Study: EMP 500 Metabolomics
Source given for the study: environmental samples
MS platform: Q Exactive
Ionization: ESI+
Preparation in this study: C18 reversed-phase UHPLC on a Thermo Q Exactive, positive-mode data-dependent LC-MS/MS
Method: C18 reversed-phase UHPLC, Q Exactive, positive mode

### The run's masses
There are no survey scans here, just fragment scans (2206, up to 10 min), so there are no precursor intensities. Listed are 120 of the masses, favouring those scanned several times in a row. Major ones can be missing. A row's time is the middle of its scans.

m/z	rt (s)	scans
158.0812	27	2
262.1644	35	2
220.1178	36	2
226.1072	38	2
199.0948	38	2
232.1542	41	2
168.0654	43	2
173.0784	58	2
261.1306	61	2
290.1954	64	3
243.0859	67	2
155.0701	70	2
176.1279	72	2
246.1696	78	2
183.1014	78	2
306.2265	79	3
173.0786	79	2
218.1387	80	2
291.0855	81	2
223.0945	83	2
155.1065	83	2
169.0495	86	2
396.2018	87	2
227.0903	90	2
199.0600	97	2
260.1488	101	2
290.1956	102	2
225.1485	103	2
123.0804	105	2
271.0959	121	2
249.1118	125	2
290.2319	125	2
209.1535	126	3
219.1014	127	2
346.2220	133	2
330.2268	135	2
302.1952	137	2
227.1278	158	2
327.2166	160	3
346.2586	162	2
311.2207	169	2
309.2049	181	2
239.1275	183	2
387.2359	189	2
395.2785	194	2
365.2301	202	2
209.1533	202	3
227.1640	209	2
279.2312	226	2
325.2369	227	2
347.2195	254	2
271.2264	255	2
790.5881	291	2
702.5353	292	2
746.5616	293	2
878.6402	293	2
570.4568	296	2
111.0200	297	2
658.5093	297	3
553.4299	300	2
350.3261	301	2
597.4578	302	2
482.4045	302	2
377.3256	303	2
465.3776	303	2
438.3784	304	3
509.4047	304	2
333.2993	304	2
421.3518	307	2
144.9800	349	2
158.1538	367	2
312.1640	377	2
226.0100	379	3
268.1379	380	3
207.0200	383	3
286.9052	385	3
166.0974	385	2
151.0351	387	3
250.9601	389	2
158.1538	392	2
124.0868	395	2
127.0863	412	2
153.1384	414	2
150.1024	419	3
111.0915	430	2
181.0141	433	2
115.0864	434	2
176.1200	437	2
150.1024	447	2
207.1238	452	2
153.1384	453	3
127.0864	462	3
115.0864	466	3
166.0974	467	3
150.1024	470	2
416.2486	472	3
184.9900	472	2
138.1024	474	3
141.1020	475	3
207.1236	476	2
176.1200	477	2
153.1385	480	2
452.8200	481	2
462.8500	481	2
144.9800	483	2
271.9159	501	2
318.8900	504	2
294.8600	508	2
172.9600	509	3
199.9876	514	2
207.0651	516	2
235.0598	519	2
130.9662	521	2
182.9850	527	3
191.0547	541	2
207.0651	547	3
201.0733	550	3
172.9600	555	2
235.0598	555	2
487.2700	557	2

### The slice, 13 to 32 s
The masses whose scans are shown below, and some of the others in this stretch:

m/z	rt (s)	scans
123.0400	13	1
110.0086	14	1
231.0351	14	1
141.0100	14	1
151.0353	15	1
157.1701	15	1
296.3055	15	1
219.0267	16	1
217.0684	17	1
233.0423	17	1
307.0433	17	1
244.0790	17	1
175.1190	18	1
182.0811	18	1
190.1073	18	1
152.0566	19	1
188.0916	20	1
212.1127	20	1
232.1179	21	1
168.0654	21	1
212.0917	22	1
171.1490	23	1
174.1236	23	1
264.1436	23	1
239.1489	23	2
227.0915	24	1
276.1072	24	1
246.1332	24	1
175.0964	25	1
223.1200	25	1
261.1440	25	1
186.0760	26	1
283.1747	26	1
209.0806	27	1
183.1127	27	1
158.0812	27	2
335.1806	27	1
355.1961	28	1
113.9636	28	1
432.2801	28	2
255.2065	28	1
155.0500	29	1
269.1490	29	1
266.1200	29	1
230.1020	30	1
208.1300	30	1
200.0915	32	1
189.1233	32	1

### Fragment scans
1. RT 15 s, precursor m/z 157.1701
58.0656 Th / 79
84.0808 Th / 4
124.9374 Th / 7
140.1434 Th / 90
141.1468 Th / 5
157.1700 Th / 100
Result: Neutral formula C9H20N2 ([M+H]+); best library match 4-Amino-2,2,6,6-tetramethylpyridine, SMILES C1(C)(C)CC(N)CC(C)(C)N1. Class: Piperidines.
Peaks:
m/z 58.0656 C3H8N+ (loss of C6H13N)
m/z 84.0808 C5H10N+ tetrahydropyridinium (piperidine type)
m/z 140.1434 C9H18N+ (loss of NH3)
m/z 157.1700 C9H21N2+ (precursor)

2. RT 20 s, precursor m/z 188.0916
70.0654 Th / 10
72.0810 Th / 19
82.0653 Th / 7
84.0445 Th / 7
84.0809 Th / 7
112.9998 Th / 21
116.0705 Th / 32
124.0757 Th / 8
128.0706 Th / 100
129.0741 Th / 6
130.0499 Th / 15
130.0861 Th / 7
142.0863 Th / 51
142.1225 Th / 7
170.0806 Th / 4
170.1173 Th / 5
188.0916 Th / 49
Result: Composition C8H14NO4+; not identified further.
Peaks:
m/z 70.0654 C4H8N+
m/z 72.0810 C4H10N+
m/z 82.0653 C5H8N+
m/z 84.0445 C4H6NO+
m/z 84.0809 C5H10N+
m/z 116.0705 C5H10NO2+ (loss of C3H4O2)
m/z 124.0757 C7H10NO+ (loss of CH2O2 + H2O)
m/z 128.0706 C6H10NO2+ (loss of C2H4O2)
m/z 130.0499 C5H8NO3+ (loss of C3H6O)
m/z 130.0861 C6H12NO2+ (loss of C2H2O2)
m/z 142.0863 C7H12NO2+ (loss of CH2O2)
m/z 170.0806 C8H12NO3+ (loss of H2O)
m/z 188.0916 C8H14NO4+ (precursor)

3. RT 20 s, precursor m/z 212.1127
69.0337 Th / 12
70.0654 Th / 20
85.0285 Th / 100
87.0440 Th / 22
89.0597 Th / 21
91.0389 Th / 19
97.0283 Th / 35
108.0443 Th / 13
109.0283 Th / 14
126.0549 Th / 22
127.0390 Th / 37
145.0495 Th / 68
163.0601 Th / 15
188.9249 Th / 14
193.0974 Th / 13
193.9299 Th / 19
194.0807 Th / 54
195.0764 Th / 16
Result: Composition C7H18NO6+; not identified further. Likely class: Organooxygen compounds.
Peaks:
m/z 69.0337 C4H5O+
m/z 85.0285 C4H5O2+
m/z 87.0440 C4H7O2+
m/z 89.0597 C4H9O2+
m/z 91.0389 C3H7O3+
m/z 97.0283 C5H5O2+
m/z 109.0283 C6H5O2+
m/z 127.0390 C6H7O3+
m/z 145.0495 C6H9O4+
m/z 163.0601 C6H11O5+

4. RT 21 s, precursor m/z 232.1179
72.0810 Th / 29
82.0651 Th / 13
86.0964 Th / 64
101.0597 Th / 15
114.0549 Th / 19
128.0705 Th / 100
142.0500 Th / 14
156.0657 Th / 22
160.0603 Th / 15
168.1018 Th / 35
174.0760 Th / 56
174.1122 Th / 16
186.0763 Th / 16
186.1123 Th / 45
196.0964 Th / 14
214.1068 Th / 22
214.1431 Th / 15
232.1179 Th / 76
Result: Ion C10H18NO5+, likely [M+H]+ of C10H17NO5; structure open.
Chance of each structure for C10H17NO5 [M+H]+:
CC(C)C(C(=O)O)N1CC(O)CC1C(=O)O 0.18
other 0.82
Peaks:
m/z 72.0810 C4H10N+
m/z 82.0651 C5H8N+
m/z 86.0964 C5H12N+
m/z 101.0597 C5H9O2+
m/z 114.0549 C5H8NO2+
m/z 128.0705 C6H10NO2+
m/z 142.0500 C6H8NO3+ (loss of C4H10O2)
m/z 156.0657 C7H10NO3+ (loss of C3H8O2)
m/z 160.0603 C6H10NO4+ (loss of C4H8O)
m/z 168.1018 C9H14NO2+ (loss of CH2O2 + H2O)
m/z 174.0760 C7H12NO4+ (loss of C3H6O)
m/z 174.1122 C8H16NO3+ (loss of C2H2O2)
m/z 186.0763 C8H12NO4+ (loss of C2H6O)
m/z 186.1123 C9H16NO3+ (loss of CH2O2)
m/z 196.0964 C10H14NO3+ (loss of 2 H2O)
m/z 214.1068 C10H16NO4+ (loss of H2O)
m/z 232.1179 C10H18NO5+ (precursor)

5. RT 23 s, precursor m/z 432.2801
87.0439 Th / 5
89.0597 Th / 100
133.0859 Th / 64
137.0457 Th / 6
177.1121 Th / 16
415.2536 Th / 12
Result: [M+NH4]+ of C18H38O10, probably Nonaethylene glycol, OCCOCCOCCOCCOCCOCCOCCOCCOCCO. Likely class: Organooxygen compounds.
Chance of each structure for C18H38O10 [M+NH4]+:
Nonaethylene glycol, OCCOCCOCCOCCOCCOCCOCCOCCOCCO 0.88
other 0.12
Peaks:
m/z 87.0439 C4H7O2+
m/z 89.0597 C4H9O2+ from *CCOCCO
m/z 133.0859 C6H13O3+ from *CCOCCOCCO
m/z 177.1121 C8H17O4+ from *CCOCCOCCOCCO
m/z 415.2536 C18H39O10+ (loss of NH3)

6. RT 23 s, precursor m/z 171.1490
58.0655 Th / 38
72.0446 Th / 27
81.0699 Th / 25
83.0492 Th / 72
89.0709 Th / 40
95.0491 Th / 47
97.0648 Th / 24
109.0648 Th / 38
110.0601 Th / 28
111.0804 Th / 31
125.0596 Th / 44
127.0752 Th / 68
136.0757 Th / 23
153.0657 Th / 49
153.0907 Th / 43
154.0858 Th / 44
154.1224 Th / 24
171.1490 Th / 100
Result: Ion C9H19N2O+, likely [M+H]+ of C9H18N2O; structure open.

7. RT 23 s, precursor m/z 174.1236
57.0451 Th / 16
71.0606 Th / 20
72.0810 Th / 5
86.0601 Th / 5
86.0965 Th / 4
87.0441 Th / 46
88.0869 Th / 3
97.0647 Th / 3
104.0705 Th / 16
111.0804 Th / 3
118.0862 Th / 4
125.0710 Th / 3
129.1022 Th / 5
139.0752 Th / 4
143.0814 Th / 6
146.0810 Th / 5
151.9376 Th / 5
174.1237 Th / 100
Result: Ion C7H16N3O2+, likely [M+H]+ of C7H15N3O2; structure open. Likely class: Carboxylic acids and derivatives.
Chance of each structure for C7H15N3O2 [M+H]+:
CN=C(NC)NCCCC(=O)O (in silico) 0.22
other 0.78
Peaks:
m/z 57.0451 C2H5N2+
m/z 71.0606 C3H7N2+
m/z 72.0810 C4H10N+
m/z 86.0601 C4H8NO+ (loss of C3H8N2O)
m/z 86.0965 C5H12N+ (loss of C2H4N2O2)
m/z 87.0441 C4H7O2+ (loss of C3H9N3)
m/z 88.0869 C3H10N3+ (loss of C4H6O2)
m/z 97.0647 C6H9O+ (loss of CH7N3O)
m/z 104.0705 C4H10NO2+ (loss of C3H6N2)
m/z 118.0862 C5H12NO2+ (loss of C2H4N2)
m/z 125.0710 C6H9N2O+
m/z 129.1022 C6H13N2O+ (loss of CH3NO)
m/z 143.0814 C6H11N2O2+ (loss of CH5N)
m/z 174.1237 C7H16N3O2+ (precursor)

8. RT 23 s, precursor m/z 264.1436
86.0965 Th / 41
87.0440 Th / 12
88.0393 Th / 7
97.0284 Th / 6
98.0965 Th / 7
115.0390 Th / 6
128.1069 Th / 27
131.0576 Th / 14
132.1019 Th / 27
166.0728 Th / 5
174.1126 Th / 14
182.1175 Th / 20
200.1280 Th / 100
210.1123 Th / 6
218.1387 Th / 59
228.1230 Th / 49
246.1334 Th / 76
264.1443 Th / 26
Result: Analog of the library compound (CC(C)(C)C(N)C(=O)OCC(=O)C(O)C(O)C(O)CO); mass difference -30.0106, -CH2O. Formula C11H21NO6, [M+H]+. Treat the relationship as a lead only.
Peaks:
m/z 86.0965 C5H12N+
m/z 97.0284 C5H5O2+
m/z 98.0965 C6H12N+
m/z 128.1069 C7H14NO+
m/z 132.1019 C6H14NO2+
m/z 182.1175 C10H16NO2+
m/z 200.1280 C10H18NO3+ (loss of CH2O2 + H2O)
m/z 210.1123 C11H16NO3+ (loss of 3 H2O)
m/z 218.1387 C10H20NO4+ (loss of CH2O2)
m/z 228.1230 C11H18NO4+ (loss of 2 H2O)
m/z 246.1334 C11H20NO5+ (loss of H2O)
m/z 264.1443 C11H22NO6+ (precursor)

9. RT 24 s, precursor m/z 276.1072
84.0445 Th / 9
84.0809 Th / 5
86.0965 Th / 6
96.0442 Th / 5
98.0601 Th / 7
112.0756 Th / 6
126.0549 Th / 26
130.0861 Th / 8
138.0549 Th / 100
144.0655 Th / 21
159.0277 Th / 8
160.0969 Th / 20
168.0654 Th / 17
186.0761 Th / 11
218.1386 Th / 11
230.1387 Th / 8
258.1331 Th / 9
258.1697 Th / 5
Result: Tentatively N-Acetylmuramic Acid, CC(=O)NC1C(O)OC(CO)C(O)C1OC(C)C(=O)O (C11H19NO8, [M+H-H2O]+). Likely class: Organooxygen compounds.
Chance of each structure:
N-Acetylmuramic Acid, CC(=O)NC1C(O)OC(CO)C(O)C1OC(C)C(=O)O as [M+H-H2O]+ 0.70
CC(O)=NC1C2OCC(O2)C(O)C1OC(C)C(=O)O as [M+H]+ 0.17
other 0.13
Peaks:
m/z 84.0445 C4H6NO+
m/z 84.0809 C5H10N+
m/z 86.0965 C5H12N+
m/z 96.0442 C5H6NO+
m/z 98.0601 C5H8NO+
m/z 112.0756 C6H10NO+
m/z 126.0549 C6H8NO2+
m/z 130.0861 C6H12NO2+
m/z 138.0549 C7H8NO2+
m/z 144.0655 C6H10NO3+
m/z 160.0969 C7H14NO3+
m/z 168.0654 C8H10NO3+
m/z 186.0761 C8H12NO4+ (loss of C3H6O3)

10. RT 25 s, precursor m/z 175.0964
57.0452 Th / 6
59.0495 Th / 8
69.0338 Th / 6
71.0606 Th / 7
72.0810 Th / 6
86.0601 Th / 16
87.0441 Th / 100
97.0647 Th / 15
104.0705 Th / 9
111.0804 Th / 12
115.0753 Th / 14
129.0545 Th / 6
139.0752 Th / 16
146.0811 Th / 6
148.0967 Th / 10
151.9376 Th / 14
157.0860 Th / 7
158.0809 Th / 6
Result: Ion C8H15O4+, likely [M+H]+ of C8H14O4; structure open.
Peaks:
m/z 59.0495 C3H7O+
m/z 69.0338 C4H5O+
m/z 87.0441 C4H7O2+ (loss of C4H8O2)
m/z 97.0647 C6H9O+ (loss of C2H6O3)
m/z 111.0804 C7H11O+ (loss of CH2O2 + H2O)
m/z 115.0753 C6H11O2+ (loss of C2H4O2)
m/z 129.0545 C6H9O3+ (loss of C2H6O)
m/z 139.0752 C8H11O2+ (loss of 2 H2O)
m/z 157.0860 C8H13O3+ (loss of H2O)

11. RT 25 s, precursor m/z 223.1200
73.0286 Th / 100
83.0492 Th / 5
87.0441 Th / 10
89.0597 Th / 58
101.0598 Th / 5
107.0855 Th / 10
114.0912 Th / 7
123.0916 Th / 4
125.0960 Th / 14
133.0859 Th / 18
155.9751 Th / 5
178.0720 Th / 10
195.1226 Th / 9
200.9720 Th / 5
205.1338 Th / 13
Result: Small ions: 114.0912 C6H12NO+, 107.0855 C8H11+, 101.0598 C5H9O2+, 89.0597 C4H9O2+, 87.0441 C4H7O2+, 73.0286 C3H5O2+. Commonly read as 89.0597 (polyethylene glycol unit), though other structures fit.

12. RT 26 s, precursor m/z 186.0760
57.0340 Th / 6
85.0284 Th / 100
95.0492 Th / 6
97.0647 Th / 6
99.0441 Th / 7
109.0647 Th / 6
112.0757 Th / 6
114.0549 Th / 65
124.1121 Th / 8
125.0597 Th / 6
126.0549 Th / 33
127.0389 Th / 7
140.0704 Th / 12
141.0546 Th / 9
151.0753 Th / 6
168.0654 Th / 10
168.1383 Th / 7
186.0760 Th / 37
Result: Best ion formula, uncertain: C8H12NO4+.
Peaks:
m/z 57.0340 C3H5O+
m/z 85.0284 C4H5O2+
m/z 95.0492 C6H7O+ (loss of C2H5NO3)
m/z 97.0647 C6H9O+ (loss of C2H3NO3)
m/z 99.0441 C5H7O2+ (loss of C3H5NO2)
m/z 109.0647 C7H9O+ (loss of CH3NO3)
m/z 112.0757 C6H10NO+ (loss of C2H2O3)
m/z 114.0549 C5H8NO2+ (loss of C3H4O2)
m/z 125.0597 C7H9O2+ (loss of CH3NO2)
m/z 126.0549 C6H8NO2+ (loss of C2H4O2)
m/z 127.0389 C6H7O3+ (loss of C2H5NO)
m/z 140.0704 C7H10NO2+ (loss of CH2O2)
m/z 141.0546 C7H9O3+ (loss of CH3NO)
m/z 168.0654 C8H10NO3+ (loss of H2O)
m/z 186.0760 C8H12NO4+ (precursor)

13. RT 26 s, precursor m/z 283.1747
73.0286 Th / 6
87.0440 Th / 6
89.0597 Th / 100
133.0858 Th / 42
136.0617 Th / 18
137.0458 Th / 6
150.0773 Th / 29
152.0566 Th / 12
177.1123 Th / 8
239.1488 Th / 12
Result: Formula C12H26O7, ion [M+H]+. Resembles Hexaethylene glycol (OCCOCCOCCOCCOCCOCCO) but not peak for peak; possibly an isomer. Belongs to Organic oxygen compounds > Organooxygen compounds.
Peaks:
m/z 87.0440 C4H7O2+
m/z 89.0597 C4H9O2+
m/z 133.0858 C6H13O3+
m/z 177.1123 C8H17O4+
m/z 239.1488 C10H23O6+ (loss of C2H4O)

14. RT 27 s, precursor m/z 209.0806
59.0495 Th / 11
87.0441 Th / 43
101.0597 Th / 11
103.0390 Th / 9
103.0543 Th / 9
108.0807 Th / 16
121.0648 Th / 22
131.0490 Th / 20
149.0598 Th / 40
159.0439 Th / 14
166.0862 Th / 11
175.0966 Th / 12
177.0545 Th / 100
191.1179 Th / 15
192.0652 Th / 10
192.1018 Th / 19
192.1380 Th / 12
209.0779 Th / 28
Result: Ion C11H13O4+, likely [M+H]+ of C11H12O4; structure open.
Peaks:
m/z 59.0495 C3H7O+
m/z 87.0441 C4H7O2+
m/z 101.0597 C5H9O2+
m/z 103.0390 C4H7O3+
m/z 103.0543 C8H7+
m/z 121.0648 C8H9O+ (loss of C3H4O3)
m/z 131.0490 C9H7O+ (loss of C2H6O3)
m/z 149.0598 C9H9O2+ (loss of C2H4O2)
m/z 159.0439 C10H7O2+
m/z 177.0545 C10H9O3+ (loss of CH4O)

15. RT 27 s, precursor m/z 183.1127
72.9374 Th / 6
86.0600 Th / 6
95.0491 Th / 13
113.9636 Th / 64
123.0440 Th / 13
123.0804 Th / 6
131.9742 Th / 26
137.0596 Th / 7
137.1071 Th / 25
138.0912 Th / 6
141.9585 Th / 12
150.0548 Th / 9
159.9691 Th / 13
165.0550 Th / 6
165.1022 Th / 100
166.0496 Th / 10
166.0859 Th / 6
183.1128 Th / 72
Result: Ion C9H15N2O2+, likely [M+H]+ of C9H14N2O2; structure open. A better scan would help confirm this.
Peaks:
m/z 86.0600 C4H8NO+ (loss of C5H7NO)
m/z 95.0491 C6H7O+ (loss of C3H8N2O)
m/z 123.0440 C7H7O2+ (loss of C2H8N2)
m/z 123.0804 C8H11O+ (loss of CH4N2O)
m/z 137.0596 C8H9O2+ (loss of CH6N2)
m/z 137.1071 C8H13N2+ (loss of CH2O2)
m/z 138.0912 C8H12NO+ (loss of CH3NO)
m/z 165.1022 C9H13N2O+ (loss of H2O)
m/z 166.0859 C9H12NO2+ (loss of NH3)
m/z 183.1128 C9H15N2O2+ (precursor)

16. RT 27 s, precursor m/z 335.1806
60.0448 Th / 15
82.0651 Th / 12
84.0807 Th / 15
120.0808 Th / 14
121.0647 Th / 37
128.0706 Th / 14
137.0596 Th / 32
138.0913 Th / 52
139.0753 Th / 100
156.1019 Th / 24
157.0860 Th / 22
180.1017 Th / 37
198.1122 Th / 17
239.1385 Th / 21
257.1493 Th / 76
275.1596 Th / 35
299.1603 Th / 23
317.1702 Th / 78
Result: Ion C14H27N2O7+, likely [M+H]+ of C14H26N2O7; structure open. Likely class: Carboxylic acids and derivatives.
Peaks:
m/z 60.0448 C2H6NO+
m/z 82.0651 C5H8N+
m/z 84.0807 C5H10N+
m/z 120.0808 C8H10N+
m/z 121.0647 C8H9O+
m/z 128.0706 C6H10NO2+
m/z 137.0596 C8H9O2+
m/z 138.0913 C8H12NO+
m/z 139.0753 C8H11O2+
m/z 156.1019 C8H14NO2+
m/z 157.0860 C8H13O3+
m/z 180.1017 C10H14NO2+
m/z 198.1122 C10H16NO3+
m/z 239.1385 C12H19N2O3+
m/z 257.1493 C12H21N2O4+ (loss of C2H6O3)
m/z 275.1596 C12H23N2O5+ (loss of C2H4O2)
m/z 299.1603 C14H23N2O5+ (loss of 2 H2O)
m/z 317.1702 C14H25N2O6+ (loss of H2O)

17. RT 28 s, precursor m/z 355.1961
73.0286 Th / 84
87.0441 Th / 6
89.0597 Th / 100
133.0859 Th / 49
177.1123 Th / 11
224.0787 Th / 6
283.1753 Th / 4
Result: Ion C15H31O9+, likely [M+H]+ of C15H30O9; structure open. Likely class: Carboxylic acids and derivatives.
Chance of each structure for C15H30O9 [M+H]+:
O=COCCOCCOCCOCCOCCOCCOCCO (in silico) 0.22
other 0.78
Peaks:
m/z 73.0286 C3H5O2+
m/z 87.0441 C4H7O2+
m/z 89.0597 C4H9O2+
m/z 133.0859 C6H13O3+
m/z 177.1123 C8H17O4+
m/z 283.1753 C12H27O7+ (loss of C3H4O2)

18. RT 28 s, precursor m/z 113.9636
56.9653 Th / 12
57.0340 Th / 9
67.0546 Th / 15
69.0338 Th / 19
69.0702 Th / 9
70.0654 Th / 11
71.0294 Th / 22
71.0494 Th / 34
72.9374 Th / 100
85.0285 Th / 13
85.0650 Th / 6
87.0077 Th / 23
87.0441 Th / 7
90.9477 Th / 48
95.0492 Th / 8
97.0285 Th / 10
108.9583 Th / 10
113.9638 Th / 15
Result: Probably not a sample metabolite as such: iron adduct ion, FeC2H4NO+. A better scan would help confirm this.

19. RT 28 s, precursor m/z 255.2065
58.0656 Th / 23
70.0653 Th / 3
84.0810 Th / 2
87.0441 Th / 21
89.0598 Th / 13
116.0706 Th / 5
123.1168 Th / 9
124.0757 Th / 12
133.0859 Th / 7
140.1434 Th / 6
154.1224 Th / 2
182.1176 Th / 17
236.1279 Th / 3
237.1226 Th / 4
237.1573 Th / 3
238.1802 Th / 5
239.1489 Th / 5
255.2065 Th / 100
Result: Composition C14H27N2O2+; not identified further.
Peaks:
m/z 58.0656 C3H8N+
m/z 70.0653 C4H8N+
m/z 84.0810 C5H10N+
m/z 87.0441 C4H7O2+
m/z 116.0706 C5H10NO2+
m/z 123.1168 C9H15+
m/z 124.0757 C7H10NO+
m/z 140.1434 C9H18N+
m/z 154.1224 C9H16NO+
m/z 182.1176 C10H16NO2+ (loss of C4H11N)
m/z 238.1802 C14H24NO2+ (loss of NH3)
m/z 255.2065 C14H27N2O2+ (precursor)

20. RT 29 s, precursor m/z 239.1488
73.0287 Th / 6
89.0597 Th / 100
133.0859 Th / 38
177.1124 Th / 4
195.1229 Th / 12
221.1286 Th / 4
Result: [M+H]+ of C10H22O6, probably pentaethylene glycol, OCCOCCOCCOCCOCCO. Likely class: Organooxygen compounds.
Chance of each structure for C10H22O6 [M+H]+:
pentaethylene glycol, OCCOCCOCCOCCOCCO 0.86
other 0.14
Peaks:
m/z 73.0287 C3H5O2+
m/z 89.0597 C4H9O2+ from *CCOCCO
m/z 133.0859 C6H13O3+ from *CCOCCOCCO
m/z 177.1124 C8H17O4+ from *CCOCCOCCOCCO
m/z 195.1229 C8H19O5+ (loss of C2H4O)

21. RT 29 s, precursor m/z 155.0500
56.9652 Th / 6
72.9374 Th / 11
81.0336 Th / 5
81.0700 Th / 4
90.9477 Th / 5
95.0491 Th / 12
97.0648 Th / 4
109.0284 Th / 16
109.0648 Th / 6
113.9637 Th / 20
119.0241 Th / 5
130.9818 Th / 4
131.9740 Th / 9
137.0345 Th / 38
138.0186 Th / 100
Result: Best ion formula, uncertain: C6H12NaOS+. This ion alone may not settle the call. Much of the strong signal is not assigned to this ion.

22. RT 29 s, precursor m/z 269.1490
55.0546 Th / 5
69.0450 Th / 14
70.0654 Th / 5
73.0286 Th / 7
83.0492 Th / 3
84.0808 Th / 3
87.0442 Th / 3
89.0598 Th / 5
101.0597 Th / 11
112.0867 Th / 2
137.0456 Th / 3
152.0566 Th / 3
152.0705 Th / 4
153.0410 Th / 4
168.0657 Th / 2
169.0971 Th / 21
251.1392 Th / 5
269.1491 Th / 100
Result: Ion C13H21N2O4+, likely [M+H]+ of C13H20N2O4; structure open. A better scan would help confirm this.
Peaks:
m/z 55.0546 C4H7+
m/z 69.0450 C3H5N2+
m/z 70.0654 C4H8N+
m/z 73.0286 C3H5O2+
m/z 83.0492 C5H7O+
m/z 84.0808 C5H10N+
m/z 87.0442 C4H7O2+
m/z 89.0598 C4H9O2+
m/z 101.0597 C5H9O2+
m/z 152.0705 C8H10NO2+
m/z 168.0657 C8H10NO3+
m/z 169.0971 C8H13N2O2+
m/z 251.1392 C13H19N2O3+ (loss of H2O)
m/z 269.1491 C13H21N2O4+ (precursor)

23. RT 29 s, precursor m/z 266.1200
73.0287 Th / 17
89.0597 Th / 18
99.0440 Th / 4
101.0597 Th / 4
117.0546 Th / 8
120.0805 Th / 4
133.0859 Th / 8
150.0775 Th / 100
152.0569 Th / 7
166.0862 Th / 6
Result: Small ions: 150.0775 C6H8N5+, 89.0597 C4H9O2+, 73.0287 C3H5O2+. Commonly read as 89.0597 (polyethylene glycol unit), though other structures fit.

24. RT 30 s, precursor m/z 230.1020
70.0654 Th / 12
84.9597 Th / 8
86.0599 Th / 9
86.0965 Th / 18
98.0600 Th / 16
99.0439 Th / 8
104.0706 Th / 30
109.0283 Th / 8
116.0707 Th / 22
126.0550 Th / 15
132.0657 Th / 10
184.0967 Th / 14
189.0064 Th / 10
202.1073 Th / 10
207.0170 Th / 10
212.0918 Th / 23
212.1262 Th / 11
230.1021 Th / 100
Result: Composition C10H16NO5+; not identified further.
Peaks:
m/z 70.0654 C4H8N+
m/z 86.0599 C4H8NO+
m/z 86.0965 C5H12N+
m/z 98.0600 C5H8NO+
m/z 99.0439 C5H7O2+
m/z 104.0706 C4H10NO2+
m/z 109.0283 C6H5O2+
m/z 116.0707 C5H10NO2+
m/z 126.0550 C6H8NO2+
m/z 132.0657 C5H10NO3+ (loss of C5H6O2)
m/z 184.0967 C9H14NO3+ (loss of CH2O2)
m/z 202.1073 C9H16NO4+ (loss of CO)
m/z 212.0918 C10H14NO4+ (loss of H2O)
m/z 230.1021 C10H16NO5+ (precursor)

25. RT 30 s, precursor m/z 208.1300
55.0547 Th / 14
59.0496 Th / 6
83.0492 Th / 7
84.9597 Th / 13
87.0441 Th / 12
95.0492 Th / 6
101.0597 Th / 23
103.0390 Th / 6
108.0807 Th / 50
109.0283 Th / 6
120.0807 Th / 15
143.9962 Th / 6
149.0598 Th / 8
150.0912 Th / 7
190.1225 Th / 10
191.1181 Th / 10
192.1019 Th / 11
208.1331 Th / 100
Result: Small ions: 150.0912 C9H12NO+, 103.0390 C4H7O3+, 101.0597 C5H9O2+, 87.0441 C4H7O2+, 83.0492 C5H7O+, 59.0496 C3H7O+, 55.0547 C4H7+.

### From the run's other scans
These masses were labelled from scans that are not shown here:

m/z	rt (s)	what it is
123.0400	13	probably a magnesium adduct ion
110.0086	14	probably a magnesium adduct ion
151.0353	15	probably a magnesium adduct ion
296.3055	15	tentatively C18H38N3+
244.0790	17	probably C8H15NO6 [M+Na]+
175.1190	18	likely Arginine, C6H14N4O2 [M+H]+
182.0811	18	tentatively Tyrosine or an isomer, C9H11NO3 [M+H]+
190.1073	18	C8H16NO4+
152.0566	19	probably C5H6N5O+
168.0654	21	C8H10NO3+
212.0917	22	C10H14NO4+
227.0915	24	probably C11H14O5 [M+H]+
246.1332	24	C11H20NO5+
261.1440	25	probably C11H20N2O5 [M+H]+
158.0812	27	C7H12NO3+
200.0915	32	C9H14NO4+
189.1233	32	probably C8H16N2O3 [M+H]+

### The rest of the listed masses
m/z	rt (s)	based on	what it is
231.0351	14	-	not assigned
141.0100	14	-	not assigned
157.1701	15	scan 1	putatively 4-Amino-2,2,6,6-tetramethylpyridine, C9H20N2 [M+H]+, usually a lab contaminant
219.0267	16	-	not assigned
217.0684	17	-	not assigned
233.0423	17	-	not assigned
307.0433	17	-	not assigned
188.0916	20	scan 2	C8H14NO4+
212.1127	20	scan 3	C7H18NO6+
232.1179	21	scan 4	probably C10H17NO5 [M+H]+
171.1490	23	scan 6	probably C9H18N2O [M+H]+
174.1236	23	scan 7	probably C7H15N3O2 [M+H]+
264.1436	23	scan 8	probably C11H21NO6 [M+H]+
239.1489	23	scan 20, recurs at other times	likely pentaethylene glycol, C10H22O6 [M+H]+, usually a lab contaminant (perhaps background, or a peak's tail)
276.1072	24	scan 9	tentatively N-Acetylmuramic Acid, C11H19NO8 [M+H-H2O]+
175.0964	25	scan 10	probably C8H14O4 [M+H]+
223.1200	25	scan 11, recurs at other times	not assigned (perhaps background, or a peak's tail)
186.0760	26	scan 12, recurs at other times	tentatively C8H12NO4+ (perhaps background, or a peak's tail)
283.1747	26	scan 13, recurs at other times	tentatively Hexaethylene glycol or an isomer, C12H26O7 [M+H]+, usually a lab contaminant (perhaps background, or a peak's tail)
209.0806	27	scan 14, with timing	probably [M+H-H2O]+ of the molecule that gives 227.0915 (C11H14O5)
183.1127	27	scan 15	probably C9H14N2O2 [M+H]+
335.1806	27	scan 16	probably C14H26N2O7 [M+H]+
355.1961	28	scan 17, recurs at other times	probably C15H30O9 [M+H]+ (perhaps background, or a peak's tail)
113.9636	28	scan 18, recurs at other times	probably an iron adduct ion (perhaps background, or a peak's tail)
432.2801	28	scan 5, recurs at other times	likely Nonaethylene glycol, C18H38O10 [M+NH4]+, usually a lab contaminant (perhaps background, or a peak's tail)
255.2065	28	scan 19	C14H27N2O2+
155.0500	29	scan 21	tentatively C6H12NaOS+ (the spectrum may be mixed)
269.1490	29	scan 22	probably C13H20N2O4 [M+H]+
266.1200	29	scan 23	not assigned
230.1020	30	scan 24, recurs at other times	C10H16NO5+ (perhaps background, or a peak's tail)
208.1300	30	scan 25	not assigned

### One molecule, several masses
- At 24 s, 2 masses probably come from one molecule, C11H14O5: 227.0915 [M+H]+ and 209.0806 [M+H-H2O]+.